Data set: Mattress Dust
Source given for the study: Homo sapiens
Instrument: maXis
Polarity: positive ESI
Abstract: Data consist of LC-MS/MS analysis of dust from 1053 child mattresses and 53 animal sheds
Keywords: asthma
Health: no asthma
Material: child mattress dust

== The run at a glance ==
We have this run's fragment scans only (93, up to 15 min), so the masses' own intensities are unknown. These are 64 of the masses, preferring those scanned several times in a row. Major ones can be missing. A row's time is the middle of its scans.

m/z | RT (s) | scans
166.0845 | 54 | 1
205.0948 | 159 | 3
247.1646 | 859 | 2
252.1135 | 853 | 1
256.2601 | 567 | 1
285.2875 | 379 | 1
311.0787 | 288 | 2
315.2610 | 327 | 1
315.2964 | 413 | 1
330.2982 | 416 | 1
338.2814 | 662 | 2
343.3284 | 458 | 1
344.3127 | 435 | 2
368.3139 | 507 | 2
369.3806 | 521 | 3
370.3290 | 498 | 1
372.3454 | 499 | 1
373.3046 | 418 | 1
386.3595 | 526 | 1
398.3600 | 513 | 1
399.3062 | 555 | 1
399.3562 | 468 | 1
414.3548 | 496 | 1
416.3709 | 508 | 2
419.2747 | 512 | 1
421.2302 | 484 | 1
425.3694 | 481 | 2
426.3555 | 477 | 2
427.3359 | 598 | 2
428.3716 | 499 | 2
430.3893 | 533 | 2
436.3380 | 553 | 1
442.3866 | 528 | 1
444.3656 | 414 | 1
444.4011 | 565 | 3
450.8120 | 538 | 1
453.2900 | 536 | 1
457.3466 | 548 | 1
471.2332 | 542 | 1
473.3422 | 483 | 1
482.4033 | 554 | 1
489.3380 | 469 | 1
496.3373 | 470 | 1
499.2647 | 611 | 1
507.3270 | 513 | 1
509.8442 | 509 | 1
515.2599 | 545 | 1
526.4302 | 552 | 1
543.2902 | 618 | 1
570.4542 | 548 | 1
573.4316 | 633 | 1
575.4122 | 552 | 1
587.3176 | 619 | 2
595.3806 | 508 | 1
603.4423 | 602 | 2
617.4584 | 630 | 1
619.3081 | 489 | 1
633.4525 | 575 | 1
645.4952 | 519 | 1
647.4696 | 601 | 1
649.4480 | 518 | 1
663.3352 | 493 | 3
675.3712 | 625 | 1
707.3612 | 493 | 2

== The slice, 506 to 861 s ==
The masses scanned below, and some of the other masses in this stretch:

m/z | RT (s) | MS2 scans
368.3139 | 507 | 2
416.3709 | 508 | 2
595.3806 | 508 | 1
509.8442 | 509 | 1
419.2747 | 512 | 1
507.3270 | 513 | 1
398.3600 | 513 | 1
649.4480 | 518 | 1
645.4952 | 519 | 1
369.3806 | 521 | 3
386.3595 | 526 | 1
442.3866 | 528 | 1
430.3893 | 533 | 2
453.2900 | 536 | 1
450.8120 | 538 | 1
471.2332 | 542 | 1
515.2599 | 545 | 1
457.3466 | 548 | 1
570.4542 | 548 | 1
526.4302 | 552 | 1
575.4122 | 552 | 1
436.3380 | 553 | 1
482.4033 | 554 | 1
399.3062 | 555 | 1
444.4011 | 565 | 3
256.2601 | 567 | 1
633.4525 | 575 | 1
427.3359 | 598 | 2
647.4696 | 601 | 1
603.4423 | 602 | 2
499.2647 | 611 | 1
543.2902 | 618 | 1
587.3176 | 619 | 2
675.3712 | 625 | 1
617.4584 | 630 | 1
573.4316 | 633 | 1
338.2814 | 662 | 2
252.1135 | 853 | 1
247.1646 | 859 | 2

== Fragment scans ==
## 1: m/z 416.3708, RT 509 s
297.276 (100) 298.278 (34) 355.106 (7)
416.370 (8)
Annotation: Best ion formula, uncertain: C24H50NO4+.
Possible structures for C24H50NO4 [M]+ (probability):
- CCCCCCCCCCCCCCCCC(=O)OCC[N+](C)(CCO)CCO (in silico), p=11%
- other, p=89%
Peak assignments:
- 297.276: C19H37O2+
- 416.370: C24H50NO4+ precursor

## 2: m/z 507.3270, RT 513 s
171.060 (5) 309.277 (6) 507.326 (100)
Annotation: Tentatively CCCCCCCC(=O)OC1CCC2(C)OC2C(O)C2=C(C)C(=O)OC2(OC)CC(C)=CCCC1C (C29H46O7, [M+H]+). This scan alone may not settle the call.
Possible structures for C29H46O7 [M+H]+ (probability):
- CCCCCCCC(=O)OC1CCC2(C)OC2C(O)C2=C(C)C(=O)OC2(OC)CC(C)=CCCC1C, p=66%
- other, p=34%
Peak assignments:
- 309.277: C20H37O2+
- 507.326: C29H47O7+ precursor

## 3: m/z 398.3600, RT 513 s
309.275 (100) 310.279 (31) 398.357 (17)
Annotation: [M]+ of C24H48NO3; a weak lead is CCCCCCCCC=CCCCCCCCC(=O)OCC[N+](C)(C)CCO or something close to it. Class: Fatty Acyls.
Peak assignments:
- 309.275: C20H37O2+ loss of C4H11NO

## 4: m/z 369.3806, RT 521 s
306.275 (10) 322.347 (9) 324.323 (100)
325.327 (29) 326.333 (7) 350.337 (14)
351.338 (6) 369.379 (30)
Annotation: Likely formula C23H48N2O ([M+H]+, ion C23H49N2O+). This scan alone may not settle the call.
Possible structures for C23H48N2O [M+H]+ (probability):
- Stearamidopropyl dimethylamine, CCCCCCCCCCCCCCCCCC(=O)NCCCN(C)C, p=37%
- N-[3-(dimethylamino)propyl]-16-methylheptadecanamide, CC(C)CCCCCCCCCCCCCCC(=O)NCCCN(C)C, p=19%
- N-[1-(dimethylamino)propan-2-yl]octadecanamide, CCCCCCCCCCCCCCCCCC(=O)NC(C)CN(C)C, p=5%
- N-[3-(ethylamino)propyl]octadecanamide, CCCCCCCCCCCCCCCCCC(=O)NCCCNCC, p=3%
- other, p=36%
Peak assignments:
- 322.347: C22H44N+ loss of CH5NO
- 324.323: C21H42NO+ loss of C2H7N

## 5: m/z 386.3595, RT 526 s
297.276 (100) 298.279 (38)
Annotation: Best ion formula, uncertain: C23H48NO3+. This scan alone may not settle the call.
Peak assignments:
- 297.276: C19H37O2+ loss of C4H11NO

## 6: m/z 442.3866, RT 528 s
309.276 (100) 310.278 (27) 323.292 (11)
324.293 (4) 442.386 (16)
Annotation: Best ion formula, uncertain: C26H52NO4+. This scan alone may not settle the call.
Peak assignments:
- 309.276: C20H37O2+
- 323.292: C21H39O2+
- 442.386: C26H52NO4+ precursor

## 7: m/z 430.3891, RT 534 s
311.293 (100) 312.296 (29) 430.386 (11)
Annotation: [M]+ of C25H52NO4; a weak lead is bis(2-hydroxyethyl)-methyl-(2-octadecanoyloxyethyl)azanium, CCCCCCCCCCCCCCCCCC(=O)OCC[N+](C)(CCO)CCO or something close to it.
Peak assignments:
- 311.293: C20H39O2+
- 430.386: C25H52NO4+ precursor

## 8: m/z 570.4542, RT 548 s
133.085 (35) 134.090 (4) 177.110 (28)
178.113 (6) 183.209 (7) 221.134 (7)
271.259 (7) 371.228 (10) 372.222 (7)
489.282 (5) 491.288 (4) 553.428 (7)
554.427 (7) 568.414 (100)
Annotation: Likely formula C29H60O9 ([M+NH4]+, ion C29H64NO9+). Much of the strong signal is not assigned to this ion.

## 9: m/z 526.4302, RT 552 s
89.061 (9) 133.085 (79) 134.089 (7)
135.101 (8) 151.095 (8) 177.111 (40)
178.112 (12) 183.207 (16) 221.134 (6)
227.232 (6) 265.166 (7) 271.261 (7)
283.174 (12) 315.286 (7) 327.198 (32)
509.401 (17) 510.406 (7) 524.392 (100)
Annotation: Likely formula C27H56O8 ([M+NH4]+, ion C27H60NO8+). Class: Organooxygen compounds.
Possible structures for C27H56O8 [M+NH4]+ (probability):
- CCCCCCCCCCCCCOCCOCCOCCOCCOCCOCCOCCO, p=18%
- CC(C)CCCCCCCCCCOCCOCCOCCOCCOCCOCCOCCO, p=15%
- other, p=67%
Peak assignments:
- 135.101: C6H15O3+
- 151.095: C6H15O4+
- 265.166: C12H25O6+
- 271.261: C17H35O2+
- 283.174: C12H27O7+
- 327.198: C14H31O8+
- 509.401: C27H57O8+ loss of NH3

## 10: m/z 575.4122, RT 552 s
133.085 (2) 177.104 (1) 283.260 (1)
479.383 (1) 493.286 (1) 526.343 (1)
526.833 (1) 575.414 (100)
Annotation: Comes out with scan 8, and together they fit one molecule, C29H60O9, as [M+NH4]+ there and [M+Na]+ here. So this ion is probably C29H60NaO9+.

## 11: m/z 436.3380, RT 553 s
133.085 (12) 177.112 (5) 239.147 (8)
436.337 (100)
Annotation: [M+Na]+ of C24H47NO4; a weak lead is N-[2-[2-(2-hydroxyethoxy)ethoxy]ethyl]octadec-9-enamide, CCCCCCCCC=CCCCCCCCC(=O)NCCOCCOCCO or something close to it. Another ion of the same compound would help confirm this.

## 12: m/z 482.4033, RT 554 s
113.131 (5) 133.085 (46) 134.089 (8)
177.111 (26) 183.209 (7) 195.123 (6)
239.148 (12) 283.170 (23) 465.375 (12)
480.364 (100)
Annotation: Likely formula C25H52O7 ([M+NH4]+, ion C25H56NO7+).

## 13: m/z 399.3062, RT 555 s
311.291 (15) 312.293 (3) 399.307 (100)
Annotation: [M+Na]+ of C21H44O5; a weak lead is 2-[2-[2-(2-tridecan-7-yloxyethoxy)ethoxy]ethoxy]ethanol, CCCCCCC(CCCCCC)OCCOCCOCCOCCO or something close to it. Class: Organooxygen compounds. Another ion of the same compound would help confirm this.
Peak assignments:
- 311.291: C20H39O2+
- 399.307: C21H44NaO5+ precursor

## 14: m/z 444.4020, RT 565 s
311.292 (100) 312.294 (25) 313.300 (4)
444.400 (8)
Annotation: Best ion formula, uncertain: C26H54NO4+.
Possible structures for C26H54NO4 [M]+ (probability):
- CCCCCCCCCCCCCCCCCC(=O)OCC[N+](C)(C)CCOCCO (in silico), p=11%
- other, p=89%
Peak assignments:
- 311.292: C20H39O2+
- 444.400: C26H54NO4+ precursor

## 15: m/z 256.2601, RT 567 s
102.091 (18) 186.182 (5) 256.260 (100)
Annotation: The ion is C16H34NO+. This scan alone may not settle the call.
Possible structures for C16H33NO [M+H]+ (probability):
- N-(9-methyldecyl)pentanamide, CCCCC(=O)NCCCCCCCCC(C)C, p=33%
- N-undecylpentanamide, CCCCCCCCCCCNC(=O)CCCC, p=15%
- N,N-dimethyltetradecanamide, CCCCCCCCCCCCCC(=O)N(C)C, p=12%
- N-tetradecylacetamide, CCCCCCCCCCCCCCNC(C)=O, p=5%
- N-methylpentadecanamide, CCCCCCCCCCCCCCC(=O)NC, p=4%
- other, p=31%
Peak assignments:
- 102.091: C5H12NO+

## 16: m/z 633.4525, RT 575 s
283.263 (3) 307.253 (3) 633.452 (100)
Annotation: Best ion formula, uncertain: C32H66NaO10+. Another ion of the same compound would help confirm this.

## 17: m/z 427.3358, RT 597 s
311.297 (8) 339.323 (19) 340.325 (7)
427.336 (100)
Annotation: [M+Na]+ of C23H48O5; a weak lead is 2-[2-[2-(2-pentadecoxyethoxy)ethoxy]ethoxy]ethanol, CCCCCCCCCCCCCCCOCCOCCOCCOCCO or something close to it. Another ion of the same compound would help confirm this.
Peak assignments:
- 311.297: C20H39O2+
- 339.323: C22H43O2+
- 427.336: C23H48NaO5+ precursor

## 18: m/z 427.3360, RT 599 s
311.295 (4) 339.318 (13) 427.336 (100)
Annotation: The ion is C23H48NaO5+. Another ion of the same compound would help confirm this.

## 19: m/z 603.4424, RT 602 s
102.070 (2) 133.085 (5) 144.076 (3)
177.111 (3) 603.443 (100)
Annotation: Likely formula C31H64O9 ([M+Na]+, ion C31H64NaO9+). This scan alone may not settle the call.
Possible structures for C31H64O9 [M+Na]+ (probability):
- CCCCCCCCCCCCCCCOCCOCCOCCOCCOCCOCCOCCOCCO, p=20%
- CCCCCCCCCCCCCOCCOCCOCCOCCOCCOCCOCCOCCOCC, p=12%
- CCCCCCCCCCCCOCC(C)OCC(C)OCC(C)OCCOCCOCCOCCOCCO, p=3%
- other, p=65%

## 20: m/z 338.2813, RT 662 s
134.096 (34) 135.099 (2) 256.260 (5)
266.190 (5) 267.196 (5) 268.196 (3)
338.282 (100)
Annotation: Likely CC(C)(C)CC(C)(C)c1ccc(Nc2ccc(C(C)(C)C)cc2)cc1 (C24H35N, [M+H]+). Class: Benzene and substituted derivatives.
Possible structures for C24H35N [M+H]+ (probability):
- CC(C)(C)CC(C)(C)c1ccc(Nc2ccc(C(C)(C)C)cc2)cc1, p=74%
- other, p=26%
Peak assignments:
- 134.096: C9H12N+
- 266.190: C19H24N+ from *C(C)(C)c1ccc(Nc2ccc(C(C)(C)C)cc2)cc1
- 338.282: C24H36N+ precursor

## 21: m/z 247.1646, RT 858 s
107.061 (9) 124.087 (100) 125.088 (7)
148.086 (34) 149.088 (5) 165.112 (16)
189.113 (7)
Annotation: Best ion formula, uncertain: C12H19N6+.
Peak assignments:
- 107.061: C6H7N2+
- 124.087: C6H10N3+
- 148.086: C8H10N3+ loss of C4H9N3
- 165.112: C8H13N4+ loss of C4H6N2
- 189.113: C10H13N4+ loss of C2H6N2

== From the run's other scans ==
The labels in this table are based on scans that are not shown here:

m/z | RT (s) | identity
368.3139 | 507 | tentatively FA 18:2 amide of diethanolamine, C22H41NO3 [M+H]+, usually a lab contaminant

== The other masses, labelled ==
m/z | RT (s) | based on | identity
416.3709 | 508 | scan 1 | tentatively C24H50NO4+
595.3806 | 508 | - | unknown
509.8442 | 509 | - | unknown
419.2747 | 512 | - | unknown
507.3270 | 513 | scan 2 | tentatively CCCCCCCC(=O)OC1CCC2(C)OC2C(O)C2=C(C)C(=O)OC2(OC)CC(C)=CCCC1C, C29H46O7 [M+H]+
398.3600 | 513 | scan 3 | tentatively CCCCCCCCC=CCCCCCCCC(=O)OCC[N+](C)(C)CCO or an isomer, C24H48NO3 [M]+, usually a lab contaminant
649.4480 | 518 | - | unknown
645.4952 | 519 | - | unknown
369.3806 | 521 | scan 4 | probably C23H48N2O [M+H]+
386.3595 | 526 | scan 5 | tentatively C23H48NO3+
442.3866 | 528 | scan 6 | tentatively C26H52NO4+
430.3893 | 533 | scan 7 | tentatively bis(2-hydroxyethyl)-methyl-(2-octadecanoyloxyethyl)azanium or an isomer, C25H52NO4 [M]+, usually a lab contaminant
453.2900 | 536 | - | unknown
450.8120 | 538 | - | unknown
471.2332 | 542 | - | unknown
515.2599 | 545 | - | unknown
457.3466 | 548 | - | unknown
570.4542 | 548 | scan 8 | probably C29H60O9 [M+NH4]+ (the spectrum may be mixed)
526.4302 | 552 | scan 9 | probably C27H56O8 [M+NH4]+
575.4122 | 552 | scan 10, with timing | probably [M+Na]+ of the molecule that gives 570.4542 (C29H60O9)
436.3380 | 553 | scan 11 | tentatively N-[2-[2-(2-hydroxyethoxy)ethoxy]ethyl]octadec-9-enamide or an isomer, C24H47NO4 [M+Na]+, usually a lab contaminant
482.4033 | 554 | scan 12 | probably C25H52O7 [M+NH4]+
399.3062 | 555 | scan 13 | tentatively 2-[2-[2-(2-tridecan-7-yloxyethoxy)ethoxy]ethoxy]ethanol or an isomer, C21H44O5 [M+Na]+, usually a lab contaminant
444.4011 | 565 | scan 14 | tentatively C26H54NO4+
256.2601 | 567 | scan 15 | probably C16H34NO+
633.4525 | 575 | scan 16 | tentatively C32H66NaO10+
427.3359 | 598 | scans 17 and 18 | tentatively 2-[2-[2-(2-pentadecoxyethoxy)ethoxy]ethoxy]ethanol or an isomer, C23H48O5 [M+Na]+, usually a lab contaminant
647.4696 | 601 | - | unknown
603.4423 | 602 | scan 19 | probably C31H64O9 [M+Na]+
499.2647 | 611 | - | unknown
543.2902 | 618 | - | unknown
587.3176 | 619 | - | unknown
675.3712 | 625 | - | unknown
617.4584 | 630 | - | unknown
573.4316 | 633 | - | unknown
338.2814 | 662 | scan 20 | likely CC(C)(C)CC(C)(C)c1ccc(Nc2ccc(C(C)(C)C)cc2)cc1, C24H35N [M+H]+, usually a lab contaminant
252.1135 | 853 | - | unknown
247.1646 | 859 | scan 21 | tentatively C12H19N6+

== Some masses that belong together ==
- At 548 s, 2 masses probably come from one molecule, C29H60O9: 570.4542 [M+NH4]+ and 575.4122 [M+Na]+.